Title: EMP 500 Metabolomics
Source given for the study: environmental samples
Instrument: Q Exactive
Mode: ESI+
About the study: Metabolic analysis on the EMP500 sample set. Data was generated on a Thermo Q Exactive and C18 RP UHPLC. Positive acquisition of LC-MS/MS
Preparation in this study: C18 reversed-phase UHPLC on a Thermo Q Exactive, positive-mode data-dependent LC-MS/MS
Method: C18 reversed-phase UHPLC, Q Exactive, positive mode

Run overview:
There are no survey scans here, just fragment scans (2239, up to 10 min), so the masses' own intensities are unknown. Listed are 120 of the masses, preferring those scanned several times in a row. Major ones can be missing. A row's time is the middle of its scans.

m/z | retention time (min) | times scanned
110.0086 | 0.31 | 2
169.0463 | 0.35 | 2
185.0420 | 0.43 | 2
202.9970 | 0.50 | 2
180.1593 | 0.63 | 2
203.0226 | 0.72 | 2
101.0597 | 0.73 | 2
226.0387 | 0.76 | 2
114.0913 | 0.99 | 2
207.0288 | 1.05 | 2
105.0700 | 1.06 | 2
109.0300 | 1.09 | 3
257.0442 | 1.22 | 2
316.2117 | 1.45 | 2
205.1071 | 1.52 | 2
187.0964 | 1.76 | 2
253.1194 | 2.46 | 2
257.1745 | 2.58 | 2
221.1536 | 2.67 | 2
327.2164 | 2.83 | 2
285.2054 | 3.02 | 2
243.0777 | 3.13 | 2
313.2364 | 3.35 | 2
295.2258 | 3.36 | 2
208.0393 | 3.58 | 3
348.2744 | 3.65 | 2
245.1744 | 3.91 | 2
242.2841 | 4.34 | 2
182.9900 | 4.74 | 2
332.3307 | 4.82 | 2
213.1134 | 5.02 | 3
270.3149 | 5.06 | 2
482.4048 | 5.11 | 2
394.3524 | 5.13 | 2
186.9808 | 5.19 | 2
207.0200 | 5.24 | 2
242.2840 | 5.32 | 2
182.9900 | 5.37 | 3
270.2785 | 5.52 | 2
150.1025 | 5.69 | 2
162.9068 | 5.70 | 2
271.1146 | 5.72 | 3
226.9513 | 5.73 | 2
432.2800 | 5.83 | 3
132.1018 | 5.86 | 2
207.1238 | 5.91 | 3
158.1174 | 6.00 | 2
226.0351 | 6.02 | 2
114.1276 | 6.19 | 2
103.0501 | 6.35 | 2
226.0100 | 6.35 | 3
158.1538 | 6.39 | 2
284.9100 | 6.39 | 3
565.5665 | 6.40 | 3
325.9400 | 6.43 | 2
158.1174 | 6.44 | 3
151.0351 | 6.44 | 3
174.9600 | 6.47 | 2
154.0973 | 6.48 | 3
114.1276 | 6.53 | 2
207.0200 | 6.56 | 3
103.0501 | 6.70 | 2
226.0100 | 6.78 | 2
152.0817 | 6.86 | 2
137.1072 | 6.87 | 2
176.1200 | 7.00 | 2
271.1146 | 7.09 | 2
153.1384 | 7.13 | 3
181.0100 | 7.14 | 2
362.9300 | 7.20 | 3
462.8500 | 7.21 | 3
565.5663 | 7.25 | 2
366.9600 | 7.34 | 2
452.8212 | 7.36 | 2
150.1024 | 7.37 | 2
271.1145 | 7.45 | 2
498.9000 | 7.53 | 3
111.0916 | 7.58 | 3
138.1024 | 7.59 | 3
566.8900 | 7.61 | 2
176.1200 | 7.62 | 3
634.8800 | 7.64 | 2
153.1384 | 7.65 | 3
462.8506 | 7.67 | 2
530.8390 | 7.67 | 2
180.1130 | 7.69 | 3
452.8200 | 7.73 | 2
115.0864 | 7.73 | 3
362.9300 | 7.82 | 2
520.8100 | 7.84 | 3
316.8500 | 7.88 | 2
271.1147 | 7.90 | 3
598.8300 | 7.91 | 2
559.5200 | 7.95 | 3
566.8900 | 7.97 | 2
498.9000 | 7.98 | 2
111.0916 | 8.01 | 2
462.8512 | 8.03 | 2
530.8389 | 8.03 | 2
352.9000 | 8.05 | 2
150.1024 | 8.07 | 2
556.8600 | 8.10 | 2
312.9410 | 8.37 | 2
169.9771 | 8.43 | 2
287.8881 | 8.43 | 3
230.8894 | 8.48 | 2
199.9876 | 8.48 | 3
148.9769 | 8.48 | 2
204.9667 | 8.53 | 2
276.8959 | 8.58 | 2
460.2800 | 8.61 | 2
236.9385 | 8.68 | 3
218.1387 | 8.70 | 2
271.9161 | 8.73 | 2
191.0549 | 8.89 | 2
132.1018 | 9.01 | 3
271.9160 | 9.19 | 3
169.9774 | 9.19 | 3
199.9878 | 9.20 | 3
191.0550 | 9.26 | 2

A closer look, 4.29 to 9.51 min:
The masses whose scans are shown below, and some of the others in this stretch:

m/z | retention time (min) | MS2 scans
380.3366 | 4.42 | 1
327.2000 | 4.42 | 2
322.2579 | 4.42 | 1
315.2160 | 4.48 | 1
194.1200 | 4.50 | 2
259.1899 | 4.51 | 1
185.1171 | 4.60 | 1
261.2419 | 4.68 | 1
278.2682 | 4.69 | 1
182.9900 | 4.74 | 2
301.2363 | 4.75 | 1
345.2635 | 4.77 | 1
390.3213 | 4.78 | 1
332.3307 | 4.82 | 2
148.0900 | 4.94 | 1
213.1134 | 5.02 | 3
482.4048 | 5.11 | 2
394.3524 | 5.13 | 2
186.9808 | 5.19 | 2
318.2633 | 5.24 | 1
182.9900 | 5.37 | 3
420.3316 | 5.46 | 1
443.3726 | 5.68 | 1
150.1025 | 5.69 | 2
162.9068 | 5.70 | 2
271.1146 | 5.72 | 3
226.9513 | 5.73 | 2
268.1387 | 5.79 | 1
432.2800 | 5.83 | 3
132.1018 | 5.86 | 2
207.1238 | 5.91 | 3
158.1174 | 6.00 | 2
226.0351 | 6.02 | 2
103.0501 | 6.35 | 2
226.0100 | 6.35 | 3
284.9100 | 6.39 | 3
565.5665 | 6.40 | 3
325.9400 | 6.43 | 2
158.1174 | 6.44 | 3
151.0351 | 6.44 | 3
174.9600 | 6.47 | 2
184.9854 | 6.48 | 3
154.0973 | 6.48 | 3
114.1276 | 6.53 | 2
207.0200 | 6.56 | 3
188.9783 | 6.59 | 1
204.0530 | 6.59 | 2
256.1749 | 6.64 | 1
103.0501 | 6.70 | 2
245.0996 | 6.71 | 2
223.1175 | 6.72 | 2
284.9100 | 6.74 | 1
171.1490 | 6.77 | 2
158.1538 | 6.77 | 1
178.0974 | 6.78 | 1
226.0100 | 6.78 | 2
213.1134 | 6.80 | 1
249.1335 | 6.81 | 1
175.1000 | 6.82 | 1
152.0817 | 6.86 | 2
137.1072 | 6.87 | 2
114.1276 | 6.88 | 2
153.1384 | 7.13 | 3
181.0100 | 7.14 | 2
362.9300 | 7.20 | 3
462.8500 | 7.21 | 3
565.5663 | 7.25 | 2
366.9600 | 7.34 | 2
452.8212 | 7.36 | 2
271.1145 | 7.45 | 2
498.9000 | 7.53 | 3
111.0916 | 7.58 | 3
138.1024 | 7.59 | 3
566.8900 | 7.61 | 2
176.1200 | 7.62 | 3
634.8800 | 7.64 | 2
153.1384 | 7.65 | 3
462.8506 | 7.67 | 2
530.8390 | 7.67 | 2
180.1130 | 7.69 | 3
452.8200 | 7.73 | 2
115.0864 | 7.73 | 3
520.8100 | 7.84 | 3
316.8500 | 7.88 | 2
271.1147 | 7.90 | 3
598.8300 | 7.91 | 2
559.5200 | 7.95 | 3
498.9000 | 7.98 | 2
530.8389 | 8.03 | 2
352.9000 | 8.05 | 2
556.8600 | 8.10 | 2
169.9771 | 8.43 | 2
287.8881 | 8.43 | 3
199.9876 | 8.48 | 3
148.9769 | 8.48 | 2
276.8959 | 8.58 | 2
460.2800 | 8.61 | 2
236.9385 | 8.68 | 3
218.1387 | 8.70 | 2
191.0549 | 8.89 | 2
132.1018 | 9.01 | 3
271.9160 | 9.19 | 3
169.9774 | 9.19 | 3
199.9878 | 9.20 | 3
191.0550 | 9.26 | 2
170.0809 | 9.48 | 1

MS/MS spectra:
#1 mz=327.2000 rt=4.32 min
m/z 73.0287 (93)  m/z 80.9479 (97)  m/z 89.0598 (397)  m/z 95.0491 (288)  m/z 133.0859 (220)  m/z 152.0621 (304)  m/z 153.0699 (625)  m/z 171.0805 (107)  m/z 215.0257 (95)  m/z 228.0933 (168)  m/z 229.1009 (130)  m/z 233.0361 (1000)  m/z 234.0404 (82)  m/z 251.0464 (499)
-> Composition C14H31O8+; not identified further. A better scan would help confirm this.

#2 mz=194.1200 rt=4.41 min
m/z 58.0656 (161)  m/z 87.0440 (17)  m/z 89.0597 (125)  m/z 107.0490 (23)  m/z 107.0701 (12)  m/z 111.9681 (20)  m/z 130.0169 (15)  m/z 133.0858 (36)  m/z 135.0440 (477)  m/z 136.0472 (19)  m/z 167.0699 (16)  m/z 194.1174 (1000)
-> Ion C11H16NO2+, likely [M+H]+ of C11H15NO2; structure open.
Candidates for C11H15NO2 [M+H]+, with the chance of each:
  Butyl 4-aminobenzoate, CCCCOC(=O)c1ccc(N)cc1 (0.20)
  pentyl pyridine-4-carboxylate, CCCCCOC(=O)c1ccncc1 (0.04)
  none of these (0.76)
Assigned peaks:
  58.0656: C3H8N+
  107.0490: C7H7O+ (C4H9NO lost)
  135.0440: C8H7O2+ (C3H9N lost)
  194.1174: precursor

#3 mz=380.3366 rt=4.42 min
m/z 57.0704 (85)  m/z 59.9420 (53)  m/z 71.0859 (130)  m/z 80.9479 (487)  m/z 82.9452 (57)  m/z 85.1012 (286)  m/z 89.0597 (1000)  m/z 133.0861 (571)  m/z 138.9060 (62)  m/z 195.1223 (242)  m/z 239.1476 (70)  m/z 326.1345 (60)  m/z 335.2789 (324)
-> Likely 3,6,9,12-Tetraoxatetracosan-1-ol, CCCCCCCCCCCCOCCOCCOCCOCCO or a close isomer (C20H42O5, [M+NH4]+). Class: Organooxygen compounds.
Assigned peaks:
  57.0704: C4H9+
  71.0859: C5H11+
  85.1012: C6H13+
  195.1223: C8H19O5+
  335.2789: C18H39O5+ (C2H7N lost)

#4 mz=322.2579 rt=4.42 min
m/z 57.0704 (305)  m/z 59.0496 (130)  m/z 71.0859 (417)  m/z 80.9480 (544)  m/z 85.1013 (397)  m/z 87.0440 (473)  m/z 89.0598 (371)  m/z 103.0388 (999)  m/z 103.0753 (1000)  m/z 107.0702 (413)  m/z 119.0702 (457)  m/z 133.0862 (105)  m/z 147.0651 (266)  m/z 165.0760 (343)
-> Ion C16H36NO5+, likely [M+NH4]+ of C16H32O5; structure open.
Candidates for C16H32O5 [M+NH4]+, with the chance of each:
  2-[2-(2-decoxyethoxy)ethoxy]acetic acid, CCCCCCCCCCOCCOCCOCC(=O)O (in silico) (0.13)
  none of these (0.87)
Assigned peaks:
  57.0704: C4H9+
  59.0496: C3H7O+
  71.0859: C5H11+
  85.1013: C6H13+
  87.0440: C4H7O2+
  89.0598: C4H9O2+
  103.0388: C4H7O3+
  103.0753: C5H11O2+
  107.0702: C4H11O3+
  119.0702: C5H11O3+
  133.0862: C6H13O3+
  147.0651: C6H11O4+
  165.0760: C6H13O5+

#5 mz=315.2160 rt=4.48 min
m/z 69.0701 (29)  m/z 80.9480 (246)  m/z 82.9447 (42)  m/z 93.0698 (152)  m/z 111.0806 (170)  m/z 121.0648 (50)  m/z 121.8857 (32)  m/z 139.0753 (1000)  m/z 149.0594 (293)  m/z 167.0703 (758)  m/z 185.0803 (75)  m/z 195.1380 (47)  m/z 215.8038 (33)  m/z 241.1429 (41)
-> Ion C17H31O5+, likely [M+H]+ of C17H30O5; structure open.
Assigned peaks:
  93.0698: C7H9+
  111.0806: C7H11O+
  121.0648: C8H9O+
  139.0753: C8H11O2+
  149.0594: C9H9O2+
  167.0703: C9H11O3+
  185.0803: C9H13O4+
  195.1380: C12H19O2+
  241.1429: C13H21O4+ (C4H10O lost)

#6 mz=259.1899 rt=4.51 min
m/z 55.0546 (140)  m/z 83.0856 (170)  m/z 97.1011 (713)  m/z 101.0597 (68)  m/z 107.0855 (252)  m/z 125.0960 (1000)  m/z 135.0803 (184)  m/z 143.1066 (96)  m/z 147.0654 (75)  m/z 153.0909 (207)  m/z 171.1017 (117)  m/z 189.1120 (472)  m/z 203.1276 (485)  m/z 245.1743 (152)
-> Ion C14H27O4+, likely [M+H]+ of C14H26O4; structure open. Class: Fatty Acyls.
Candidates for C14H26O4 [M+H]+, with the chance of each:
  9-(3-methylbutoxy)-9-oxononanoic acid, CC(C)CCOC(=O)CCCCCCCC(=O)O (0.33)
  9-oxo-9-pentoxynonanoic acid, CCCCCOC(=O)CCCCCCCC(=O)O (0.14)
  8-hexanoyloxyoctanoic acid, CCCCCC(=O)OCCCCCCCC(=O)O (in silico) (0.04)
  none of these (0.49)
Assigned peaks:
  55.0546: C4H7+
  83.0856: C6H11+
  97.1011: C7H13+
  101.0597: C5H9O2+
  107.0855: C8H11+
  125.0960: C8H13O+
  135.0803: C9H11O+
  143.1066: C8H15O2+
  147.0654: C6H11O4+
  171.1017: C9H15O3+ (C5H12O lost)
  189.1120: C9H17O4+ (C5H10 lost)
  203.1276: C10H19O4+ (C4H8 lost)
  245.1743: C13H25O4+ (CH2 lost)

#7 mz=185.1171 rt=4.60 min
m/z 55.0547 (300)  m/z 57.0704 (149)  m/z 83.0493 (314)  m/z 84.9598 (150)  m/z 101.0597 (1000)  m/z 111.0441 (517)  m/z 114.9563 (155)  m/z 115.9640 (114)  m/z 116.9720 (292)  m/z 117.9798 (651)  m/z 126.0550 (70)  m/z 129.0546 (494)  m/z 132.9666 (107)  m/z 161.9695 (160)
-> Composition C10H17O3+; not identified further. A better scan would help confirm this.
Candidates for C10H18O4 [M+H-H2O]+, with the chance of each:
  COC(=O)CCCCCCCC(=O)O (0.18)
  Sebacic acid, O=C(O)CCCCCCCCC(=O)O (0.03)
  none of these (0.79)
Assigned peaks:
  55.0547: C4H7+
  57.0704: C4H9+
  83.0493: C5H7O+
  101.0597: C5H9O2+ (C5H8O lost)
  111.0441: C6H7O2+ (C4H10O lost)
  129.0546: C6H9O3+ (C4H8 lost)

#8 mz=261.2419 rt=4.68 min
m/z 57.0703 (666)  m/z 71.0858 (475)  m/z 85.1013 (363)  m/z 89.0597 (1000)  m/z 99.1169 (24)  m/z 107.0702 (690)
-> Likely 2-(2-undecoxyethoxy)ethanol, CCCCCCCCCCCOCCOCCO or a close isomer (C15H32O3, [M+H]+). Class: Organooxygen compounds.
Assigned peaks:
  57.0703: C4H9+
  71.0858: C5H11+
  85.1013: C6H13+
  107.0702: C4H11O3+

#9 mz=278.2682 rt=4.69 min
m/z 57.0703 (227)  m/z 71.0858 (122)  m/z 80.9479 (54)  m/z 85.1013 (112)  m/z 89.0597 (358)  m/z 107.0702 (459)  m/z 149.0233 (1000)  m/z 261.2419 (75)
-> Elutes with scan 8, and the two masses fit one molecule, C15H32O3, as [M+H]+ there and [M+NH4]+ here. The ion is then C15H36NO3+.
Candidates for C15H32O3 [M+NH4]+, with the chance of each:
  2-(2-undecoxyethoxy)ethanol, CCCCCCCCCCCOCCOCCO (0.24)
  2-[2-(9-methyldecoxy)ethoxy]ethanol, CC(C)CCCCCCCCOCCOCCO (0.17)
  2-[2-(8-methyldecoxy)ethoxy]ethanol, CCC(C)CCCCCCCOCCOCCO (0.07)
  none of these (0.52)
Assigned peaks:
  57.0703: C4H9+
  71.0858: C5H11+
  85.1013: C6H13+
  107.0702: C4H11O3+
  261.2419: C15H33O3+ (NH3 lost)

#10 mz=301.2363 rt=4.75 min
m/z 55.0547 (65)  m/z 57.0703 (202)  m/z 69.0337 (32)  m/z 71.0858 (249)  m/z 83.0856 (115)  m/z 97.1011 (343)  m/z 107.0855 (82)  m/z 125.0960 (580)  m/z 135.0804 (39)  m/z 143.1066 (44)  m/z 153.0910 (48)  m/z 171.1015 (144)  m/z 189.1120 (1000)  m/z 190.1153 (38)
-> Ion C17H33O4+, likely [M+H]+ of C17H32O4; structure open. Class: Fatty Acyls.
Candidates for C17H32O4 [M+H]+, with the chance of each:
  Dibutyl nonanedioate, CCCCOC(=O)CCCCCCCC(=O)OCCCC (0.09)
  bis(2-methylpropyl) nonanedioate, CC(C)COC(=O)CCCCCCCC(=O)OCC(C)C (0.04)
  none of these (0.87)
Assigned peaks:
  55.0547: C4H7+
  57.0703: C4H9+
  71.0858: C5H11+
  83.0856: C6H11+
  97.1011: C7H13+
  107.0855: C8H11+
  125.0960: C8H13O+
  143.1066: C8H15O2+
  153.0910: C9H13O2+
  171.1015: C9H15O3+
  189.1120: C9H17O4+

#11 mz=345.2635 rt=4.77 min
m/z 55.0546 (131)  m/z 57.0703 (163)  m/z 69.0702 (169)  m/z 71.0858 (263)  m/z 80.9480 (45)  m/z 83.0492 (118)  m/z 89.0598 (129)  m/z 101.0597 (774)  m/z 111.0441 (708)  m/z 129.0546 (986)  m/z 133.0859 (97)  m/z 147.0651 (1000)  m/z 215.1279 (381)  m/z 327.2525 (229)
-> Ion C19H37O5+, likely [M+H]+ of C19H36O5; structure open. Class: Fatty Acyls.
Assigned peaks:
  55.0546: C4H7+
  57.0703: C4H9+
  69.0702: C5H9+
  71.0858: C5H11+
  83.0492: C5H7O+
  101.0597: C5H9O2+
  111.0441: C6H7O2+
  129.0546: C6H9O3+
  147.0651: C6H11O4+
  215.1279: C11H19O4+
  327.2525: C19H35O4+ (H2O lost)

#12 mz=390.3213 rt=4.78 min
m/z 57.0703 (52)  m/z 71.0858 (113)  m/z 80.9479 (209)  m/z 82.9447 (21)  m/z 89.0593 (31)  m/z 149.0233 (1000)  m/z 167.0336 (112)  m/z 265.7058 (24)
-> Ion C21H44NO5+, likely [M+NH4]+ of C21H40O5; structure open.

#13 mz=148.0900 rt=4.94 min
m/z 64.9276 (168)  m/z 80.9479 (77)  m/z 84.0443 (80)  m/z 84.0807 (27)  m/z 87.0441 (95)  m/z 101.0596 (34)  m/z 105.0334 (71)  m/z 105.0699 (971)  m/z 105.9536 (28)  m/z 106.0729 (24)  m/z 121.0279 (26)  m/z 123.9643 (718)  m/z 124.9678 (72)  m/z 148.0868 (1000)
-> By mass alone: 105.0699 C8H9+.

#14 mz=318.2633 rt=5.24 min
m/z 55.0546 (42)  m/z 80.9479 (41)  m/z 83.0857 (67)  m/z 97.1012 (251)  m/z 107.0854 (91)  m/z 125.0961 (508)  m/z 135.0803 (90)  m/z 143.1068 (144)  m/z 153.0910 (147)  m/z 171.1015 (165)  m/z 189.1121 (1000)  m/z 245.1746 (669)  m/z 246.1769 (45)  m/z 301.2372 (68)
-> [M+NH4]+ of C17H32O4; a weak lead is Dibutyl nonanedioate, CCCCOC(=O)CCCCCCCC(=O)OCCCC or something close to it. Class: Fatty Acyls.
Candidates for C17H32O4 [M+NH4]+, with the chance of each:
  Dibutyl nonanedioate, CCCCOC(=O)CCCCCCCC(=O)OCCCC (0.49)
  none of these (0.51)
Assigned peaks:
  55.0546: C4H7+
  83.0857: C6H11+
  97.1012: C7H13+
  107.0854: C8H11+
  125.0961: C8H13O+
  135.0803: C9H11O+
  143.1068: C8H15O2+
  153.0910: C9H13O2+
  171.1015: C9H15O3+
  189.1121: C9H17O4+
  245.1746: C13H25O4+ (C4H11N lost)
  301.2372: C17H33O4+ (NH3 lost)

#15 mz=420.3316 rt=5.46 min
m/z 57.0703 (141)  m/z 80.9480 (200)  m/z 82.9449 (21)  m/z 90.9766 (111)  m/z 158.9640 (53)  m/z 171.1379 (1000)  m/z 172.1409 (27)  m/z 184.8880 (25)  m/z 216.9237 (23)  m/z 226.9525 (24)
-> [M+NH4]+ of C22H42O6, probably Triethylene glycol bis(2-ethylhexanoate), CCCCC(CC)C(=O)OCCOCCOCCOC(=O)C(CC)CCCC. A better scan would help confirm this.
Candidates for C22H42O6 [M+NH4]+, with the chance of each:
  Triethylene glycol bis(2-ethylhexanoate), CCCCC(CC)C(=O)OCCOCCOCCOC(=O)C(CC)CCCC (0.80)
  none of these (0.20)
Assigned peaks:
  57.0703: C4H9+ (piece *CCCC)
  171.1379: C10H19O2+ (piece *CCOC(=O)C(CC)CCCC)

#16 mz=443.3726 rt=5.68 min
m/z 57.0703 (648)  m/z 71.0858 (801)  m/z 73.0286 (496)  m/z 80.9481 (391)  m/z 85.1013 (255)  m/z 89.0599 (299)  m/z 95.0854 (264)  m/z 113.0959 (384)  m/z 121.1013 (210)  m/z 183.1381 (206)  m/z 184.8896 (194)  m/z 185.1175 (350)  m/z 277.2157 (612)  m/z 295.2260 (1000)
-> By mass alone: 121.1013 C9H13+, 95.0854 C7H11+, 89.0599 C4H9O2+, 85.1013 C6H13+, 73.0286 C3H5O2+, 71.0858 C5H11+, 57.0703 C4H9+. Often a marker: 89.0599 (polyethylene glycol unit); isomers are possible.

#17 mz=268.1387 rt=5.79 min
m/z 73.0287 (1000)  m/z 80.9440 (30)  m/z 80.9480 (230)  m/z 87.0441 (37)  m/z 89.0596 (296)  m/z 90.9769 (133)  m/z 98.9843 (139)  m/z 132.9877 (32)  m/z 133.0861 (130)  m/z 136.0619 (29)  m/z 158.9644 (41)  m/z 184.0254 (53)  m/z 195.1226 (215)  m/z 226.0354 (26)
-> Ion formula probably C10H22NO7+. This spectrum alone may not be enough to confirm it.
Candidates for C10H18O7 [M+NH4]+, with the chance of each:
  CC(O)C(=O)OCCOCCOC(=O)C(C)O (0.09)
  3-[2-[2-(2-carboxyethoxy)ethoxy]ethoxy]propanoic acid, O=C(O)CCOCCOCCOCCC(=O)O (0.03)
  none of these (0.88)
Assigned peaks:
  73.0287: C3H5O2+
  89.0596: C4H9O2+
  133.0861: C6H13O3+
  195.1226: C8H19O5+ (C2H3NO2 lost)

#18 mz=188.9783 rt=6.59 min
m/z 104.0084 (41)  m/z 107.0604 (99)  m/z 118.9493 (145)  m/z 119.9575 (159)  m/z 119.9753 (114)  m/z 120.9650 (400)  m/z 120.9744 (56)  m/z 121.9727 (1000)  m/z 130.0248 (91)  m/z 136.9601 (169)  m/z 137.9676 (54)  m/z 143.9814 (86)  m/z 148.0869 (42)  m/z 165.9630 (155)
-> Reads as inorganic or metal-containing ion.

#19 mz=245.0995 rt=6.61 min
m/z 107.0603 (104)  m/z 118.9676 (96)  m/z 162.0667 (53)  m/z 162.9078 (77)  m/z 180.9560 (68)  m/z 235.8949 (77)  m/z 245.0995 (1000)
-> Composition C9H18NaO6+; not identified further. Another ion of the same compound would help confirm this.

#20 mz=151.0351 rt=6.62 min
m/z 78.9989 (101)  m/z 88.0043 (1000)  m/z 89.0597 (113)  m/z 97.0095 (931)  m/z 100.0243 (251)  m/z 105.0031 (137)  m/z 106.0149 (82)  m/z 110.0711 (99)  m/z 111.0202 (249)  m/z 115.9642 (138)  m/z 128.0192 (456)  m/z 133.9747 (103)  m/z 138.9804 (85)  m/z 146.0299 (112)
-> Reads as magnesium adduct ion (MgC5H7N2O2+). A better scan would help confirm this.

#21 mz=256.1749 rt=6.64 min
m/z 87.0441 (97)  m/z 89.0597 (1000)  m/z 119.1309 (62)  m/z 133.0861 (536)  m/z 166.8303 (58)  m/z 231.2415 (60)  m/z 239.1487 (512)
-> [M+NH4]+ of C10H22O6, probably pentaethylene glycol, OCCOCCOCCOCCOCCO. Class: Organooxygen compounds.
Candidates for C10H22O6 [M+NH4]+, with the chance of each:
  pentaethylene glycol, OCCOCCOCCOCCOCCO (0.90)
  none of these (0.10)
Assigned peaks:
  87.0441: C4H7O2+
  89.0597: C4H9O2+ (piece *CCOCCO)
  133.0861: C6H13O3+ (piece *CCOCCOCCO)
  239.1487: C10H23O6+ (NH3 lost)

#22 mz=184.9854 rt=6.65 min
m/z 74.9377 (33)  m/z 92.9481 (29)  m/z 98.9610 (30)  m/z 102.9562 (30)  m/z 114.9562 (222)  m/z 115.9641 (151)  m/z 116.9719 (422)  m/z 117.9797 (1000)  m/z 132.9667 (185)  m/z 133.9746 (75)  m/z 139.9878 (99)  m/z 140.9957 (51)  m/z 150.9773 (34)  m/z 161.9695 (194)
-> Reads as inorganic or metal-containing ion.

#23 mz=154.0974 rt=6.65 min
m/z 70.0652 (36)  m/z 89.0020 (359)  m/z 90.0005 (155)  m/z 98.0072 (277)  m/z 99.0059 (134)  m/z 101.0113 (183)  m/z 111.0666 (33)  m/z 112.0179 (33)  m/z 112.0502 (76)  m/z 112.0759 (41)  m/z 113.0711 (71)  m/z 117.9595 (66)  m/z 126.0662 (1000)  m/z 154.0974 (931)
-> Ion C7H12N3O+, likely [M+H]+ of C7H11N3O; structure open.

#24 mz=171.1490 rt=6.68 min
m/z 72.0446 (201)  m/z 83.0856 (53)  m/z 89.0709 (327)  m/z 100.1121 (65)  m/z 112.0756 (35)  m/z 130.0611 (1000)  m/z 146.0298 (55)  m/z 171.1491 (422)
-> Ion C9H19N2O+, likely [M+H]+ of C9H18N2O; structure open. Much of the strong signal is not assigned to this ion.

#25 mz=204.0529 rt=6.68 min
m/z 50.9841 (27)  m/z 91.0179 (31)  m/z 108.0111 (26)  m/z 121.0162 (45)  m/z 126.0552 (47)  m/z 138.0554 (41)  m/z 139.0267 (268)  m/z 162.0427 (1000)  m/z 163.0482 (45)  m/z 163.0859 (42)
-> Ion C8H11KN3O+, likely [M+K]+ of C8H11N3O; structure open. Class: Organonitrogen compounds. Another ion of the same compound would help confirm this.
Assigned peaks:
  121.0162: C4H6KN2+ (C4H5NO lost)
  139.0267: C4H8KN2O+ (C4H3N lost)
  162.0427: C6H9KN3+ (C2H2O lost)

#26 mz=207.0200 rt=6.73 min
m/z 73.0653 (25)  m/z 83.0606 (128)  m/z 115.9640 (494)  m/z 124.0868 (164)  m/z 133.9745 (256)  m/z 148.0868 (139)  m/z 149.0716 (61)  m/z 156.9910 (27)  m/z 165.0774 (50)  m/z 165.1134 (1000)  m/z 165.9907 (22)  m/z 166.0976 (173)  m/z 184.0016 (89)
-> Unassigned.

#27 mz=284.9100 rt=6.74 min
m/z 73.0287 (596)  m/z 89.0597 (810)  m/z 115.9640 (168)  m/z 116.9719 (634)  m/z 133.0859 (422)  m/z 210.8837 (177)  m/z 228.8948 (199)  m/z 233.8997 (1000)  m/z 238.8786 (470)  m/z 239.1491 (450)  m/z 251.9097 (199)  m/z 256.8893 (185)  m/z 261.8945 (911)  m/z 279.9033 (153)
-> Reads as inorganic or metal-containing ion.

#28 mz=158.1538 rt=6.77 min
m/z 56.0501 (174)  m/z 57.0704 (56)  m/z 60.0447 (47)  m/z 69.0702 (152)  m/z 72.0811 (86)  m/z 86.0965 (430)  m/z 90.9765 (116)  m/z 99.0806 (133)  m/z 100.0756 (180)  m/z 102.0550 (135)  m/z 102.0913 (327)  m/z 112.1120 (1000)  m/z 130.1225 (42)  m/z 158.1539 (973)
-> Ion C9H20NO+, likely [M+H]+ of C9H19NO; structure open.
Assigned peaks:
  56.0501: C3H6N+
  57.0704: C4H9+
  60.0447: C2H6NO+ (C7H14 lost)
  69.0702: C5H9+ (C4H11NO lost)
  72.0811: C4H10N+ (C5H10O lost)
  86.0965: C5H12N+ (C4H8O lost)
  99.0806: C6H11O+ (C3H9N lost)
  100.0756: C5H10NO+ (C4H10 lost)
  102.0913: C5H12NO+ (C4H8 lost)
  112.1120: C7H14N+ (C2H6O lost)
  130.1225: C7H16NO+ (C2H4 lost)
  158.1539: precursor

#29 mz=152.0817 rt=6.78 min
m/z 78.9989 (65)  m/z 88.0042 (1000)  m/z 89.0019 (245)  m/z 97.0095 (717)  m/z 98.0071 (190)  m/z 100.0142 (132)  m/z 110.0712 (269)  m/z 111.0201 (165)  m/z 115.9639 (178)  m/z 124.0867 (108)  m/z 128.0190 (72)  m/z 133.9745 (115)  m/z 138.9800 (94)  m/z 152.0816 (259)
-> Ion formula probably C7H10N3O+. Much of the strong signal is not assigned to this ion.

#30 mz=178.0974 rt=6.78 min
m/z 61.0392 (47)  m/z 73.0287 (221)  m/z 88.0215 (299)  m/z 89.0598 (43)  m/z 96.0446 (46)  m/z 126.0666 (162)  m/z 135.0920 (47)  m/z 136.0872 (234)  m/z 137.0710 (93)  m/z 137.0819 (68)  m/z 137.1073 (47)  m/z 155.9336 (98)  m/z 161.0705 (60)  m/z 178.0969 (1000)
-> Ion formula probably C9H12N3O+.

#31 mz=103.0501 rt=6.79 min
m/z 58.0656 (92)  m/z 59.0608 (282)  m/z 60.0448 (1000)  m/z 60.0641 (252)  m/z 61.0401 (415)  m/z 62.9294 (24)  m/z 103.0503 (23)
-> [M+H]+ of C3H6N2O2, probably Acetylurea, CC(=O)NC(N)=O.
Candidates for C3H6N2O2 [M+H]+, with the chance of each:
  Acetylurea, CC(=O)NC(N)=O (0.79)
  none of these (0.21)
Assigned peaks:
  59.0608: C2H7N2+ (CO2 lost)
  60.0448: C2H6NO+ (HNCO lost)
  103.0503: precursor

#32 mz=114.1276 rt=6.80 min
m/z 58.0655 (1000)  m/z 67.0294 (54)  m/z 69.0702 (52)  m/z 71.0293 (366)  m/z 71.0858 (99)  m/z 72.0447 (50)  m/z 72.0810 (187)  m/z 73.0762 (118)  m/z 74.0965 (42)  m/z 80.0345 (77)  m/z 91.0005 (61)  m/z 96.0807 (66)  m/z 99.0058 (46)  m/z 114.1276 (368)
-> Ion C7H16N+, likely [M+H]+ of C7H15N; structure open.
Assigned peaks:
  58.0655: C3H8N+ (C4H8 lost)
  69.0702: C5H9+ (C2H7N lost)
  71.0858: C5H11+ (C2H5N lost)
  72.0810: C4H10N+ (C3H6 lost)
  74.0965: C4H12N+ (C3H4 lost)
  114.1276: precursor

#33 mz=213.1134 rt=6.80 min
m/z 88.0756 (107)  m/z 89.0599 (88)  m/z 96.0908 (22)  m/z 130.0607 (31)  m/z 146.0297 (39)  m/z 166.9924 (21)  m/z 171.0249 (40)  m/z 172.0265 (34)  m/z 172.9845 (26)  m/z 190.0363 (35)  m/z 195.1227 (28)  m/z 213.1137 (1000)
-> Ion formula probably C12H13N4+. Another ion of the same compound would help confirm this.

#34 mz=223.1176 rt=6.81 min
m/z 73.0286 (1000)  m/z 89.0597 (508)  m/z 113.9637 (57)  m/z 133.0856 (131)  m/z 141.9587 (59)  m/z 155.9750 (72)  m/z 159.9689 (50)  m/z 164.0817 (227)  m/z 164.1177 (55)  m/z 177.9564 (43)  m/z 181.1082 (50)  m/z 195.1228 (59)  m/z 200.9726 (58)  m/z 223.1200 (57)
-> Tentatively 2-[2-[2-(2-hydroxyethoxy)ethoxy]ethoxy]ethyl formate, O=COCCOCCOCCOCCO (C9H18O6, [M+H]+). A better scan would help confirm this.
Candidates for C9H18O6 [M+H]+, with the chance of each:
  2-[2-[2-(2-hydroxyethoxy)ethoxy]ethoxy]ethyl formate, O=COCCOCCOCCOCCO (0.58)
  none of these (0.42)
Assigned peaks:
  73.0286: C3H5O2+
  89.0597: C4H9O2+
  133.0856: C6H13O3+ (C3H6O3 lost)
  195.1228: C8H19O5+ (CO lost)
  223.1200: precursor

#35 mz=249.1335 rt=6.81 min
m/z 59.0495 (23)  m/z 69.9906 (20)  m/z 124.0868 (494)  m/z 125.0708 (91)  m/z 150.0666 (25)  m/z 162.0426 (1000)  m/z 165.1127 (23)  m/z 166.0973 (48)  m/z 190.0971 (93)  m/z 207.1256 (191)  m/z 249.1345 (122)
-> Ion formula probably C12H17N4O2+. Another ion of the same compound would help confirm this.
Assigned peaks:
  124.0868: C6H10N3+
  125.0708: C6H9N2O+
  162.0426: C8H6N2O2+•
  166.0973: C8H12N3O+ (C4H5NO lost)
  190.0971: C10H12N3O+ (C2H5NO lost)
  249.1345: precursor

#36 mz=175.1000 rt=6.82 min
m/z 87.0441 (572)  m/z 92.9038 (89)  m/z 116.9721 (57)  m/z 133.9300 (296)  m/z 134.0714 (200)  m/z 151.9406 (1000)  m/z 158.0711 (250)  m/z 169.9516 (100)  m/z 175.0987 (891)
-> Unknown.

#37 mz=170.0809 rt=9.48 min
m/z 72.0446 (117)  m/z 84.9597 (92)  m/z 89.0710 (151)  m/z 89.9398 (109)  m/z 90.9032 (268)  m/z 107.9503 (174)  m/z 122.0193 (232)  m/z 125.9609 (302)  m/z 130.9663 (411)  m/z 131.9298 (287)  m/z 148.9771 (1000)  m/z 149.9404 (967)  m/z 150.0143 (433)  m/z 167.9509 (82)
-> Reads as inorganic or metal-containing ion.

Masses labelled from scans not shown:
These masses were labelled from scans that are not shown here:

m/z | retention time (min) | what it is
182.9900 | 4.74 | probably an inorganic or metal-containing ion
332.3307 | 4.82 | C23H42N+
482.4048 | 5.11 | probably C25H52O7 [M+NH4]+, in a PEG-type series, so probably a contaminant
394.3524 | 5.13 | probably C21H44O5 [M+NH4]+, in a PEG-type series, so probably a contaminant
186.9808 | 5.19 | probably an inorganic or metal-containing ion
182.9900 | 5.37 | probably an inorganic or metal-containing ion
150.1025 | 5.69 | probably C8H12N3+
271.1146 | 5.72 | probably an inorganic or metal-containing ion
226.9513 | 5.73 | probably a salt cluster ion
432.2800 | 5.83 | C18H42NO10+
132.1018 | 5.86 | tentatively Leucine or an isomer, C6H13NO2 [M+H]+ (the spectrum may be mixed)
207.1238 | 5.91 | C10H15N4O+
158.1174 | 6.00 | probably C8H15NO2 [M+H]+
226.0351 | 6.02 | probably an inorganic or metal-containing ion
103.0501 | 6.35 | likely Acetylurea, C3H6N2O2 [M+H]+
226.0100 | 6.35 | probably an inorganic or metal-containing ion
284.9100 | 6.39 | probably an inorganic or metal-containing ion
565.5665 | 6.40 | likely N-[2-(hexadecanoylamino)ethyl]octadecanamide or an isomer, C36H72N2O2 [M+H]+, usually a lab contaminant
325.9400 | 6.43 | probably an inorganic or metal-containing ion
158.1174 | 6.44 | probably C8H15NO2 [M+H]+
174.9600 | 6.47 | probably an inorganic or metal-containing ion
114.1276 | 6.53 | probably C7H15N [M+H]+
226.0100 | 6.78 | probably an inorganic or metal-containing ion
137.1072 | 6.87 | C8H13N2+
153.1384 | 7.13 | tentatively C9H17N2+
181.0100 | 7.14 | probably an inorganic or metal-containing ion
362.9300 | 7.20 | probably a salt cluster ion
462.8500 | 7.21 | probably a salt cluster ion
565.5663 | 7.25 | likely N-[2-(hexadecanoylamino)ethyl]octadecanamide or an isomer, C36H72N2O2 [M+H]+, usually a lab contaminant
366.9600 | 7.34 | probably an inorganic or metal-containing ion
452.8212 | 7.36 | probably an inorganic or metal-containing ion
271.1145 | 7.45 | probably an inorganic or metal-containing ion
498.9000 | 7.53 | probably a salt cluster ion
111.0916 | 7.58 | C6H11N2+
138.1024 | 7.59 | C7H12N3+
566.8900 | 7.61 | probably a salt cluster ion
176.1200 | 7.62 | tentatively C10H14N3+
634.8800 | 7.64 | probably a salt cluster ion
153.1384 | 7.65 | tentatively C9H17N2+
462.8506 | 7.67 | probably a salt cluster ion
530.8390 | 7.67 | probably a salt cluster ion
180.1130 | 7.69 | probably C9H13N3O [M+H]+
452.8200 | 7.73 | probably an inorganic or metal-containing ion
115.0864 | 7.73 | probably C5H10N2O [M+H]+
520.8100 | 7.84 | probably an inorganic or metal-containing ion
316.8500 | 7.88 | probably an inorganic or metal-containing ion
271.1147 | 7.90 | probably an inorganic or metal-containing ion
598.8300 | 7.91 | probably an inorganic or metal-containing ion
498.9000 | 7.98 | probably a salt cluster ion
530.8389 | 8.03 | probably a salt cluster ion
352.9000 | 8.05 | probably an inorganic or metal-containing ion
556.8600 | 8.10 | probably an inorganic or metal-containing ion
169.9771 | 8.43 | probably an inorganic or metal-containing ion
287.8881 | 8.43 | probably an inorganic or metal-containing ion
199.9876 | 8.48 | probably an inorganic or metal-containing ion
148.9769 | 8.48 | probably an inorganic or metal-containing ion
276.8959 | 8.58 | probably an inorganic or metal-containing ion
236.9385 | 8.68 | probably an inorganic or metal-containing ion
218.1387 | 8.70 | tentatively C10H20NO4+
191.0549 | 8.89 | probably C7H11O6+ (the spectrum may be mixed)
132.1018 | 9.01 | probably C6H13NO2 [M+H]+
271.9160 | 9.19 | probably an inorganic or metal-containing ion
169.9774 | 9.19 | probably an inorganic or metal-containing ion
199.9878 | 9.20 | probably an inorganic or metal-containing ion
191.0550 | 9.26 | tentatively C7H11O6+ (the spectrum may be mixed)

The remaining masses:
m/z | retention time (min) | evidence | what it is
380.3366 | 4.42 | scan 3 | likely 3,6,9,12-Tetraoxatetracosan-1-ol or an isomer, C20H42O5 [M+NH4]+, usually a lab contaminant
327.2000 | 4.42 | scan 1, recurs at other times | probably C14H31O8+ (perhaps background, or a peak's tail)
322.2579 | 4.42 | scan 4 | probably C16H32O5 [M+NH4]+
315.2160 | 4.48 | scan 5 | probably C17H30O5 [M+H]+
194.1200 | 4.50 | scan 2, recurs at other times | probably C11H15NO2 [M+H]+ (perhaps background, or a peak's tail)
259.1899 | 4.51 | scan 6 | probably C14H26O4 [M+H]+
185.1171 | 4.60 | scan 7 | probably C10H17O3+
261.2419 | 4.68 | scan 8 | likely 2-(2-undecoxyethoxy)ethanol or an isomer, C15H32O3 [M+H]+, usually a lab contaminant
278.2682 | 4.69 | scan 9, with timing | probably [M+NH4]+ of the molecule that gives 261.2419 (likely 2-(2-undecoxyethoxy)ethanol or an isomer), usually a lab contaminant
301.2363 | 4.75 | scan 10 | probably C17H32O4 [M+H]+
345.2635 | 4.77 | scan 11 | probably C19H36O5 [M+H]+
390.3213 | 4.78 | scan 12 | probably C21H40O5 [M+NH4]+
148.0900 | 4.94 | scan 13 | not assigned
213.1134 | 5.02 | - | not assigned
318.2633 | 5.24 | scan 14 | tentatively Dibutyl nonanedioate or an isomer, C17H32O4 [M+NH4]+, usually a lab contaminant
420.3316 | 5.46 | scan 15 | likely Triethylene glycol bis(2-ethylhexanoate), C22H42O6 [M+NH4]+, usually a lab contaminant
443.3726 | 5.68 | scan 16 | not assigned
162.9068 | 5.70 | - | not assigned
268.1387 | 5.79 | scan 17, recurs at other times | tentatively C10H22NO7+ (perhaps background, or a peak's tail)
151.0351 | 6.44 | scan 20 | probably a magnesium adduct ion
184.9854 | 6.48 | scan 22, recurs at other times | probably an inorganic or metal-containing ion (perhaps background, or a peak's tail)
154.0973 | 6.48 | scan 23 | probably C7H11N3O [M+H]+
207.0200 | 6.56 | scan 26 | not assigned
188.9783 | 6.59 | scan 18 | probably an inorganic or metal-containing ion
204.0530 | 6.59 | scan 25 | probably C8H11N3O [M+K]+
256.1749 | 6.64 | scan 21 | likely pentaethylene glycol, C10H22O6 [M+NH4]+, usually a lab contaminant
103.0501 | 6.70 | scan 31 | likely Acetylurea, C3H6N2O2 [M+H]+
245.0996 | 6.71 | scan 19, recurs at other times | probably C9H18NaO6+ (perhaps background, or a peak's tail)
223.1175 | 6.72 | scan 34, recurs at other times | tentatively 2-[2-[2-(2-hydroxyethoxy)ethoxy]ethoxy]ethyl formate, C9H18O6 [M+H]+, usually a lab contaminant (perhaps background, or a peak's tail)
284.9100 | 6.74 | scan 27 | probably an inorganic or metal-containing ion
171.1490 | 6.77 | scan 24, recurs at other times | probably C9H18N2O [M+H]+ (the spectrum may be mixed) (perhaps background, or a peak's tail)
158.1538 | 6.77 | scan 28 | probably C9H19NO [M+H]+
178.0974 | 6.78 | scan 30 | tentatively C9H12N3O+
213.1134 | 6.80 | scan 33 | tentatively C12H13N4+
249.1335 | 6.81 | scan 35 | tentatively C12H17N4O2+
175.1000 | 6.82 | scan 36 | not assigned
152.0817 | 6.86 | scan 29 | tentatively C7H10N3O+ (the spectrum may be mixed)
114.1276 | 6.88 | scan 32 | probably C7H15N [M+H]+
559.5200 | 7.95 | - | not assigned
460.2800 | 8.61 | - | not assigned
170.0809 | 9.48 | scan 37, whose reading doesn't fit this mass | not assigned

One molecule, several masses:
- At 4.68 min, 2 masses probably come from one molecule, likely 2-(2-undecoxyethoxy)ethanol or an isomer (C15H32O3), usually a lab contaminant: 261.2419 [M+H]+ and 278.2682 [M+NH4]+.